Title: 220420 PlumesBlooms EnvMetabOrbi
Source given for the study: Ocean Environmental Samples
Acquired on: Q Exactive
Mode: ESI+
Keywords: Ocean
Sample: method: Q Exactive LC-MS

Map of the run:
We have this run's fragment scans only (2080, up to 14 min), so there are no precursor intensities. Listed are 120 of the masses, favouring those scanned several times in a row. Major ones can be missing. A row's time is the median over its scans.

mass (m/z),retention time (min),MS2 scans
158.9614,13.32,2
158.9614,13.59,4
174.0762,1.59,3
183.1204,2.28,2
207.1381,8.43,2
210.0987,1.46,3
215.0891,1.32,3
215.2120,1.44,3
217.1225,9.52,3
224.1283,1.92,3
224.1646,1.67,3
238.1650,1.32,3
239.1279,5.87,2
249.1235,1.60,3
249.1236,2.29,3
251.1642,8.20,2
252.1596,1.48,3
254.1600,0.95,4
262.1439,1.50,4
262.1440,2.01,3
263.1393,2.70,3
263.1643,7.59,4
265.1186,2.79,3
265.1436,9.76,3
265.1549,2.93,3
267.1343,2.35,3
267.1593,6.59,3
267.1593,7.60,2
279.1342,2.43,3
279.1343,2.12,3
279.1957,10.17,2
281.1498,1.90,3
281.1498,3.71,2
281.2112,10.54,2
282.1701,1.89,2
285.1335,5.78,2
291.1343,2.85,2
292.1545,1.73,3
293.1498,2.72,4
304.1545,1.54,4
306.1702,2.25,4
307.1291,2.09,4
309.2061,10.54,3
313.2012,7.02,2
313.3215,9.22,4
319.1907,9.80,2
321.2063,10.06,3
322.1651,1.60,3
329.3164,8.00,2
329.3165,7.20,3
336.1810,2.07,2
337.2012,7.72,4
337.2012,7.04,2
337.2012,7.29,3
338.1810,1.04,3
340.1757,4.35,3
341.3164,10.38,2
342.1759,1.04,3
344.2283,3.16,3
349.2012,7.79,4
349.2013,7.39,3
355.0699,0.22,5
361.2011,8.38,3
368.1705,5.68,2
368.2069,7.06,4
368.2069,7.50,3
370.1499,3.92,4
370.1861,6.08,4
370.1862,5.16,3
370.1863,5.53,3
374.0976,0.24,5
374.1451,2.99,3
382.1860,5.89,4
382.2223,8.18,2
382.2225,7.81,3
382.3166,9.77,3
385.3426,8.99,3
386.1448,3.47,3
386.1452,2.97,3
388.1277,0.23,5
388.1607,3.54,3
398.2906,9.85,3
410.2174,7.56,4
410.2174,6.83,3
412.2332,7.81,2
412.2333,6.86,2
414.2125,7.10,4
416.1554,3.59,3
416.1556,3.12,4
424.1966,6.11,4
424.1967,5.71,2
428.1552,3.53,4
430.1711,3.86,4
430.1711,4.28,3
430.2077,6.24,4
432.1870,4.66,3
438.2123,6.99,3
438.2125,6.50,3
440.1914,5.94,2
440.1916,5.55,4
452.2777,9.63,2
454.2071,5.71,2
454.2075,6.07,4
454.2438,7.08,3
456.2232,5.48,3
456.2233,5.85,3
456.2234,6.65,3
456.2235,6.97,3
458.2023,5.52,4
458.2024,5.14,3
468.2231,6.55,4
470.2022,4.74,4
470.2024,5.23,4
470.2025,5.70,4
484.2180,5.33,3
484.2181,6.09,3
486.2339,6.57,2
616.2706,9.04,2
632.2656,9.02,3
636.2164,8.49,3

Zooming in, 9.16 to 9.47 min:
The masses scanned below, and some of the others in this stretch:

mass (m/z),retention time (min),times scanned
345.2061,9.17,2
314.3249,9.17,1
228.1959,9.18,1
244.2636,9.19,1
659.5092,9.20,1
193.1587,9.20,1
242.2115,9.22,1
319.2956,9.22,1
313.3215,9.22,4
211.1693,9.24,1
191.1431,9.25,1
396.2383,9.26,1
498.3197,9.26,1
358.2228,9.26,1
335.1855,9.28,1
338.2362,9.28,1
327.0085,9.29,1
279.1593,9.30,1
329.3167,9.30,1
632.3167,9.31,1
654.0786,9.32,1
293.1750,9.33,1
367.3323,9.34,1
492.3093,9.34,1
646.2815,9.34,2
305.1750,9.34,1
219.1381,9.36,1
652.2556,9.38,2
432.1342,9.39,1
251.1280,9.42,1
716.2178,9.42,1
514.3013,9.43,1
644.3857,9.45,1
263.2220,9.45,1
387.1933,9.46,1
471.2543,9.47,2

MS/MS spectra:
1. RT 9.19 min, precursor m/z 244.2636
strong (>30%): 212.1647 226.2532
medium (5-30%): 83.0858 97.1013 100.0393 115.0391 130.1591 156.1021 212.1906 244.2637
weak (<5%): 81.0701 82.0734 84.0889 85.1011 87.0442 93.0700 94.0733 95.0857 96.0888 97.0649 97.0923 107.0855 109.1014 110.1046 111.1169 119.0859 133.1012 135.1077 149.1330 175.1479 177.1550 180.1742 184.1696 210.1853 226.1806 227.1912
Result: Ion formula C15H34NO+; adduct and structure open.

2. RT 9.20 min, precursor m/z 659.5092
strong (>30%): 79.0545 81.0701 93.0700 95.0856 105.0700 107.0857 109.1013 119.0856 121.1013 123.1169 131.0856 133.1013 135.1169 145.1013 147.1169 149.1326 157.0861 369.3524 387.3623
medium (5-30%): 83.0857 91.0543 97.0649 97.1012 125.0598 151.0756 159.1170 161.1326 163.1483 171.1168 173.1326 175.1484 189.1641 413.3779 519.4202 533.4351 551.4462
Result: Ion formula probably C37H71O9+. This ion alone may not settle the call.
Fragment ions:
- 189.1641 C14H21+
- 175.1484 C13H19+
- 173.1326 C13H17+
- 171.1168 C13H15+
- 163.1483 C12H19+
- 161.1326 C12H17+
- 159.1170 C12H15+
- 157.0861 C8H13O3+
- 151.0756 C9H11O2+
- 149.1326 C11H17+
- 147.1169 C11H15+
- 145.1013 C11H13+
- 135.1169 C10H15+
- 133.1013 C10H13+
- 131.0856 C10H11+
- 125.0598 C7H9O2+
- 123.1169 C9H15+
- 121.1013 C9H13+
- 119.0856 C9H11+
- 109.1013 C8H13+
- 107.0857 C8H11+
- 105.0700 C8H9+
- 97.1012 C7H13+
- 97.0649 C6H9O+
- 95.0856 C7H11+
- 93.0700 C7H9+
- 91.0543 C7H7+
- 83.0857 C6H11+
- 81.0701 C6H9+
- 79.0545 C6H7+

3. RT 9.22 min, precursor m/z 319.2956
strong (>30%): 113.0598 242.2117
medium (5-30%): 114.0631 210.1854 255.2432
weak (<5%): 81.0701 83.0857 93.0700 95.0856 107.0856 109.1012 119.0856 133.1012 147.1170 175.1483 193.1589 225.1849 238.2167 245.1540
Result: Ion formula probably C17H39N2O3+. This ion alone may not settle the call.
Fragment ions:
- 255.2432 C15H31N2O+
- 242.2117 C14H28NO2+
- 113.0598 C6H9O2+

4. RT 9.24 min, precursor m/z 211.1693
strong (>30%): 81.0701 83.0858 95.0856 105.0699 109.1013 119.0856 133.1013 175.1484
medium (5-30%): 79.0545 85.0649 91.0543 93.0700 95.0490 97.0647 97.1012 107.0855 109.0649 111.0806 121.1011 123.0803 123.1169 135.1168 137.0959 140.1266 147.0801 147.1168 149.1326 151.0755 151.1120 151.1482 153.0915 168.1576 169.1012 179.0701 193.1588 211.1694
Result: Ion formula C13H23O2+; adduct and structure open.
Fragment ions:
- 211.1694 precursor
- 193.1588 C13H21O+ loss of H2O
- 175.1484 C13H19+ loss of 2 H2O
- 153.0915 C9H13O2+ loss of C4H10
- 151.1482 C11H19+ loss of C2H4O2
- 151.1120 C10H15O+ loss of C3H8O
- 149.1326 C11H17+ loss of C2H6O2
- 147.1168 C11H15+
- 137.0959 C9H13O+ loss of C4H10O
- 135.1168 C10H15+ loss of C3H8O2
- 133.1013 C10H13+
- 123.1169 C9H15+ loss of C4H8O2
- 123.0803 C8H11O+ loss of C5H12O
- 121.1011 C9H13+ loss of C4H10O2
- 111.0806 C7H11O+
- 109.1013 C8H13+
- 109.0649 C7H9O+
- 107.0855 C8H11+
- 105.0699 C8H9+
- 97.1012 C7H13+
- 97.0647 C6H9O+
- 95.0856 C7H11+
- 95.0490 C6H7O+
- 93.0700 C7H9+
- 91.0543 C7H7+
- 85.0649 C5H9O+
- 83.0858 C6H11+
- 81.0701 C6H9+
- 79.0545 C6H7+

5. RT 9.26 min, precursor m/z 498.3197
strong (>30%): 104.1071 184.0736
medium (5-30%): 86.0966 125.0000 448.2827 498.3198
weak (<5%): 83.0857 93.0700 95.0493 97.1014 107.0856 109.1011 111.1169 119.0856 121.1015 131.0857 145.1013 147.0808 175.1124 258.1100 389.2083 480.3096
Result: Tentatively the lipid LPC 15:0;O (C23H48NO8P, [M+H]+).
Fragment ions:
- 498.3198 precursor
- 448.2827 C22H43NO6P+
- 184.0736 C5H15NO4P+
- 125.0000 C2H6O4P+
- 104.1071 C5H14NO+
- 86.0966 C5H12N+

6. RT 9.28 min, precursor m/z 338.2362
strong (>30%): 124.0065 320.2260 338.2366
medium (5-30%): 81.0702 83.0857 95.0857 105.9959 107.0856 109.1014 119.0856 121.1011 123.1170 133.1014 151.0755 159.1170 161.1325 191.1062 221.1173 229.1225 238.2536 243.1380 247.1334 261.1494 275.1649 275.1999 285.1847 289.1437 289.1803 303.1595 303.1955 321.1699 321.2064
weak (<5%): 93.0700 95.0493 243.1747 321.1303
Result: Likely formula C16H35NO4S ([M+H]+, ion C16H36NO4S+).
Fragment ions:
- 338.2366 precursor
- 320.2260 C16H34NO3S+ loss of H2O
- 238.2536 C16H32N+
- 161.1325 C12H17+
- 159.1170 C12H15+
- 151.0755 C9H11O2+
- 133.1014 C10H13+
- 124.0065 C2H6NO3S+
- 123.1170 C9H15+
- 121.1011 C9H13+
- 119.0856 C9H11+
- 109.1014 C8H13+
- 107.0856 C8H11+
- 105.9959 C2H4NO2S+
- 95.0857 C7H11+
- 95.0493 C6H7O+
- 93.0700 C7H9+
- 83.0857 C6H11+
- 81.0702 C6H9+
Possible structures for C16H35NO4S [M+H]+ (probability):
- CCCCCCCCCCCCCC(O)C(N)CS(=O)(=O)O (in silico): 0.12
- none of these: 0.88

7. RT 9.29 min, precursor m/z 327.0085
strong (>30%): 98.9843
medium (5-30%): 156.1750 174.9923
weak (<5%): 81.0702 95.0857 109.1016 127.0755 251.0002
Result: Ion formula C9H19Cl3O4P+; adduct and structure open.

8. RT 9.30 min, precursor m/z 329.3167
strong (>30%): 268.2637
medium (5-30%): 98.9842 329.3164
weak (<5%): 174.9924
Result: [M+H]+ of C19H40N2O2; a weak lead is N,N-dimethyl-3-(tetradecanoylamino)propan-1-amine oxide, CCCCCCCCCCCCCC(=O)NCCC[N+](C)(C)[O-] or something close to it.
Fragment ions:
- 329.3164 precursor
- 268.2637 C17H34NO+ loss of C2H7NO

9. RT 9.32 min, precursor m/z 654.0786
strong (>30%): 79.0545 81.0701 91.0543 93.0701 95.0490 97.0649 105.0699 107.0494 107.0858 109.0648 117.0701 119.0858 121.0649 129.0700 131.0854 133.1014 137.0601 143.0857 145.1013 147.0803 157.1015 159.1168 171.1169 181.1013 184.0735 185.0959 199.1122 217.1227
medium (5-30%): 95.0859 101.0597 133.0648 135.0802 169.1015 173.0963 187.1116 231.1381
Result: Tentative formulas, best first: C22H24NO22+ 0.77. Under C22H24NO22+: assigned product ions: 231.1381 C15H19O2+, 217.1227 C14H17O2+, 199.1122 C14H15O+, 187.1116 C13H15O+, 185.0959 C13H13O+, 181.1013 C14H13+, 173.0963 C12H13O+, 171.1169 C13H15+, 169.1015 C13H13+, 159.1168 C12H15+, 157.1015 C12H13+, 147.0803 C10H11O+, 145.1013 C11H13+, 143.0857 C11H11+, 137.0601 C8H9O2+, 135.0802 C9H11O+, 133.1014 C10H13+, 133.0648 C9H9O+, 131.0854 C10H11+, 129.0700 C10H9+, 121.0649 C8H9O+, 119.0858 C9H11+, 117.0701 C9H9+, 109.0648 C7H9O+, 107.0858 C8H11+, 107.0494 C7H7O+, 105.0699 C8H9+, 101.0597 C5H9O2+, 97.0649 C6H9O+, 95.0859 C7H11+, 95.0490 C6H7O+, 93.0701 C7H9+, 91.0543 C7H7+, 81.0701 C6H9+, 79.0545 C6H7+.

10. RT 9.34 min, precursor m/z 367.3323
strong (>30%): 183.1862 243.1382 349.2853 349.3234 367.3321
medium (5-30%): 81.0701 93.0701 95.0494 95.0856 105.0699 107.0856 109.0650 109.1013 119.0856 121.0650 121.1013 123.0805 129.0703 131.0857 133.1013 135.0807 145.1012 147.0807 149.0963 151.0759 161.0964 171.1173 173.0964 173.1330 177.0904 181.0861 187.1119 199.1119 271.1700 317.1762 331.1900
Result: [M+H]+ of C22H42N2O2, probably 1,13-diazacyclotetracosane-2,14-dione, O=C1CCCCCCCCCCNC(=O)CCCCCCCCCCN1. A better scan would help confirm this.
Fragment ions:
- 367.3321 precursor
- 187.1119 C13H15O+
- 183.1862 C11H23N2+
- 177.0904 C11H13O2+
- 173.1330 C13H17+
- 173.0964 C12H13O+
- 171.1173 C13H15+
- 161.0964 C11H13O+
- 151.0759 C9H11O2+
- 149.0963 C10H13O+
- 147.0807 C10H11O+
- 145.1012 C11H13+
- 135.0807 C9H11O+
- 133.1013 C10H13+
- 131.0857 C10H11+
- 129.0703 C10H9+
- 123.0805 C8H11O+
- 121.1013 C9H13+
- 121.0650 C8H9O+
- 119.0856 C9H11+
- 109.1013 C8H13+
- 109.0650 C7H9O+
- 107.0856 C8H11+
- 105.0699 C8H9+
- 95.0856 C7H11+
- 95.0494 C6H7O+
- 93.0701 C7H9+
- 81.0701 C6H9+
Possible structures for C22H42N2O2 [M+H]+ (probability):
- 1,13-diazacyclotetracosane-2,14-dione, O=C1CCCCCCCCCCNC(=O)CCCCCCCCCCN1: 0.72
- none of these: 0.28

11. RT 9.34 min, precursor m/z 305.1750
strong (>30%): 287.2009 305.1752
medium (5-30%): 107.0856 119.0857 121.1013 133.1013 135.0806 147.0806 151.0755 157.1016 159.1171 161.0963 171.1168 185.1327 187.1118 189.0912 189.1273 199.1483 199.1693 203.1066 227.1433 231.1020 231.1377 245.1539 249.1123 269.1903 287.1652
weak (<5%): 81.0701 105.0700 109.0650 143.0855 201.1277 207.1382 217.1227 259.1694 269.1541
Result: Ion formula C18H25O4+; adduct and structure open.
Fragment ions:
- 305.1752 precursor
- 287.1652 C18H23O3+ loss of H2O
- 269.1541 C18H21O2+ loss of 2 H2O
- 259.1694 C17H23O2+ loss of CH2O2
- 249.1123 C14H17O4+ loss of C4H8
- 245.1539 C16H21O2+ loss of C2H4O2
- 231.1377 C15H19O2+ loss of C3H6O2
- 231.1020 C14H15O3+ loss of C4H10O
- 227.1433 C16H19O+ loss of C2H6O3
- 217.1227 C14H17O2+ loss of C4H8O2
- 207.1382 C13H19O2+ loss of C5H6O2
- 203.1066 C13H15O2+
- 201.1277 C14H17O+
- 199.1483 C15H19+
- 189.1273 C13H17O+
- 189.0912 C12H13O2+
- 187.1118 C13H15O+
- 185.1327 C14H17+
- 171.1168 C13H15+
- 161.0963 C11H13O+
- 159.1171 C12H15+
- 157.1016 C12H13+
- 151.0755 C9H11O2+
- 147.0806 C10H11O+
- 143.0855 C11H11+
- 135.0806 C9H11O+
- 133.1013 C10H13+
- 121.1013 C9H13+
- 119.0857 C9H11+
- 109.0650 C7H9O+
- 107.0856 C8H11+
- 105.0700 C8H9+
- 81.0701 C6H9+

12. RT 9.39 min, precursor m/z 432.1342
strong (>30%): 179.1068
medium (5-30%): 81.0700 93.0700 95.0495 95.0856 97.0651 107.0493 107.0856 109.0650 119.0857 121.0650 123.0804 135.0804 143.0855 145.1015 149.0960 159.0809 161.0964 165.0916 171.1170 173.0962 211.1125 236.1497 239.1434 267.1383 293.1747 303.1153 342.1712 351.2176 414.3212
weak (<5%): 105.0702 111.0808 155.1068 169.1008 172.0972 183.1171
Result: Ion formula probably C20H28Cl2NO5+. A better scan would help confirm this.
Fragment ions:
- 303.1153 C18H20ClO2+
- 293.1747 C17H25O4+
- 267.1383 C18H19O2+
- 239.1434 C17H19O+
- 236.1497 C10H22NO5+
- 211.1125 C15H15O+
- 183.1171 C14H15+
- 179.1068 C11H15O2+
- 173.0962 C12H13O+
- 172.0972 C8H14NO3+
- 171.1170 C13H15+
- 169.1008 C13H13+
- 165.0916 C10H13O2+
- 161.0964 C11H13O+
- 159.0809 C11H11O+
- 155.1068 C9H15O2+
- 149.0960 C10H13O+
- 145.1015 C11H13+
- 143.0855 C11H11+
- 135.0804 C9H11O+
- 123.0804 C8H11O+
- 121.0650 C8H9O+
- 119.0857 C9H11+
- 111.0808 C7H11O+
- 109.0650 C7H9O+
- 107.0856 C8H11+
- 107.0493 C7H7O+
- 105.0702 C8H9+
- 97.0651 C6H9O+
- 95.0856 C7H11+
- 95.0495 C6H7O+
- 93.0700 C7H9+
- 81.0700 C6H9+

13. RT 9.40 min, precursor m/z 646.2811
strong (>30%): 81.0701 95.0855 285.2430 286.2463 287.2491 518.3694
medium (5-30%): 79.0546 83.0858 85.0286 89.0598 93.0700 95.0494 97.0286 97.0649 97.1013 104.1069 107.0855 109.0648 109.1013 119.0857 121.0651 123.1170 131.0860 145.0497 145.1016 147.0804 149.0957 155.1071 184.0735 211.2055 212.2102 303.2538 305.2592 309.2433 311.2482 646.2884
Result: By mass alone: 155.1071 C9H15O2+, 145.1016 C11H13+, 145.0497 C6H9O4+, 131.0860 C10H11+, 123.1170 C9H15+, 121.0651 C8H9O+, 119.0857 C9H11+, 109.1013 C8H13+, 109.0648 C7H9O+, 107.0855 C8H11+, 104.1069 C5H14NO+, 97.1013 C7H13+, 97.0649 C6H9O+, 97.0286 C5H5O2+, 95.0855 C7H11+, 95.0494 C6H7O+, 93.0700 C7H9+, 89.0598 C4H9O2+, 85.0286 C4H5O2+, 83.0858 C6H11+, 81.0701 C6H9+, 79.0546 C6H7+. Possible markers: 104.1069 (choline).

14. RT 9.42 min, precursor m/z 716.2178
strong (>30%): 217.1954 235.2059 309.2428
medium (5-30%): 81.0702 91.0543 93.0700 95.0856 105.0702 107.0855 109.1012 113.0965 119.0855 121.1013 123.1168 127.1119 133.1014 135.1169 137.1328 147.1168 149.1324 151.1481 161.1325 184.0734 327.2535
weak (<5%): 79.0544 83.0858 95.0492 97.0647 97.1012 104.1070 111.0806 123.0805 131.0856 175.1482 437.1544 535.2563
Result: Tentative formulas, best first: C34H38NO16+ 0.54. The first would be C34H34O16 as [M+NH4]+. Under C34H38NO16+: assigned ions: 235.2059 C16H27O+, 217.1954 C16H25+, 175.1482 C13H19+, 161.1325 C12H17+, 151.1481 C11H19+, 149.1324 C11H17+, 147.1168 C11H15+, 137.1328 C10H17+, 135.1169 C10H15+, 133.1014 C10H13+, 127.1119 C8H15O+, 123.1168 C9H15+, 121.1013 C9H13+, 119.0855 C9H11+, 113.0965 C7H13O+, 109.1012 C8H13+, 107.0855 C8H11+, 105.0702 C8H9+, 97.0647 C6H9O+, 95.0856 C7H11+, 93.0700 C7H9+, 91.0543 C7H7+, 81.0702 C6H9+, 79.0544 C6H7+.

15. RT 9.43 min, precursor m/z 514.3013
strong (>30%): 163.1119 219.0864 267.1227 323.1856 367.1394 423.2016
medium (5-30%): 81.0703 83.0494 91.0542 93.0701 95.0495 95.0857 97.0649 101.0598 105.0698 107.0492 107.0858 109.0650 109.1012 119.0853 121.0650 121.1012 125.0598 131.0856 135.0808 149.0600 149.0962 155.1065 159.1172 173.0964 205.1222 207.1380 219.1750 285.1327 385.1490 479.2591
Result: Likely formula C26H40O9 ([M+NH4]+, ion C26H44NO9+). A better scan would help confirm this.
Fragment ions:
- 385.1490 C18H25O9+
- 323.1856 C18H27O5+
- 285.1327 C14H21O6+
- 267.1227 C14H19O5+
- 219.1750 C15H23O+
- 219.0864 C9H15O6+
- 207.1380 C13H19O2+
- 205.1222 C13H17O2+
- 173.0964 C12H13O+
- 163.1119 C11H15O+
- 159.1172 C12H15+
- 155.1065 C9H15O2+
- 149.0962 C10H13O+
- 149.0600 C9H9O2+
- 135.0808 C9H11O+
- 131.0856 C10H11+
- 125.0598 C7H9O2+
- 121.1012 C9H13+
- 121.0650 C8H9O+
- 119.0853 C9H11+
- 109.1012 C8H13+
- 109.0650 C7H9O+
- 107.0858 C8H11+
- 107.0492 C7H7O+
- 105.0698 C8H9+
- 101.0598 C5H9O2+
- 97.0649 C6H9O+
- 95.0857 C7H11+
- 95.0495 C6H7O+
- 93.0701 C7H9+
- 91.0542 C7H7+
- 83.0494 C5H7O+
- 81.0703 C6H9+
Possible structures for C26H40O9 [M+NH4]+ (probability):
- CC(C)(C)c1cc(CCC(=O)OCC(CO)(CO)COC(=O)CCC(=O)O)cc(C(C)(C)C)c1O (in silico): 0.14
- none of these: 0.86

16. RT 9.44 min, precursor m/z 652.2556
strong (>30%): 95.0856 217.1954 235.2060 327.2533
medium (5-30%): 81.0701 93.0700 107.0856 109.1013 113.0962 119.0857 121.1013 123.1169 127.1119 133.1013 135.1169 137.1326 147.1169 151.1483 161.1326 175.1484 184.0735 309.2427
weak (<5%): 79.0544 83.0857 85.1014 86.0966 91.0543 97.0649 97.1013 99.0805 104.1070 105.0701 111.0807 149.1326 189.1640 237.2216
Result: By mass alone: 161.1326 C12H17+, 151.1483 C11H19+, 147.1169 C11H15+, 137.1326 C10H17+, 135.1169 C10H15+, 133.1013 C10H13+, 127.1119 C8H15O+, 123.1169 C9H15+, 121.1013 C9H13+, 119.0857 C9H11+, 113.0962 C7H13O+, 109.1013 C8H13+, 107.0856 C8H11+, 95.0856 C7H11+, 93.0700 C7H9+, 81.0701 C6H9+. Tentative formulas, best first: C26H42N3O16+ 0.21.

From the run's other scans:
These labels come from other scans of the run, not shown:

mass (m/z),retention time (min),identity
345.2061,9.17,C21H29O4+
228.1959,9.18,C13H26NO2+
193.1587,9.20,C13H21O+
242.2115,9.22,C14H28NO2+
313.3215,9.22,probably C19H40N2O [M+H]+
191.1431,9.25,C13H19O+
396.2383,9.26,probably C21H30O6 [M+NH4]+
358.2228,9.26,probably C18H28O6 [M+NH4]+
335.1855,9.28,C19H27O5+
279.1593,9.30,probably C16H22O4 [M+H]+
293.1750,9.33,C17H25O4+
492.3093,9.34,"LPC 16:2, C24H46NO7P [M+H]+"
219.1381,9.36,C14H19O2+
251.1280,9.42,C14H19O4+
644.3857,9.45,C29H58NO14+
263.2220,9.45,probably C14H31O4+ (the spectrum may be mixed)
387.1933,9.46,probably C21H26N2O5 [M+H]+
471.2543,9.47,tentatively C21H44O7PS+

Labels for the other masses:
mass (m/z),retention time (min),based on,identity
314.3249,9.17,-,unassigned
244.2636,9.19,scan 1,probably C15H34NO+
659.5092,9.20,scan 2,tentatively C37H71O9+
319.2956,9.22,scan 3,tentatively C17H39N2O3+
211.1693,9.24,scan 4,C13H23O2+
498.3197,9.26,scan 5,"tentatively LPC 15:0;O, C23H48NO8P [M+H]+"
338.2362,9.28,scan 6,probably C16H35NO4S [M+H]+
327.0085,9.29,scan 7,C9H19Cl3O4P+
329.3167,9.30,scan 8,"tentatively N,N-dimethyl-3-(tetradecanoylamino)propan-1-amine oxide or an isomer, C19H40N2O2 [M+H]+, usually a lab contaminant"
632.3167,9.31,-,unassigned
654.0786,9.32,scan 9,unassigned
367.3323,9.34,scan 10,"likely 1,13-diazacyclotetracosane-2,14-dione, C22H42N2O2 [M+H]+, usually a lab contaminant"
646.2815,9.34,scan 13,unassigned
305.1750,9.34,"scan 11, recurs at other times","C18H25O4+ (perhaps background, or a peak's tail)"
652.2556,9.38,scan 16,unassigned
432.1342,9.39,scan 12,tentatively C20H28Cl2NO5+
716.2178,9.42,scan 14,unassigned
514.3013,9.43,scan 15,probably C26H40O9 [M+NH4]+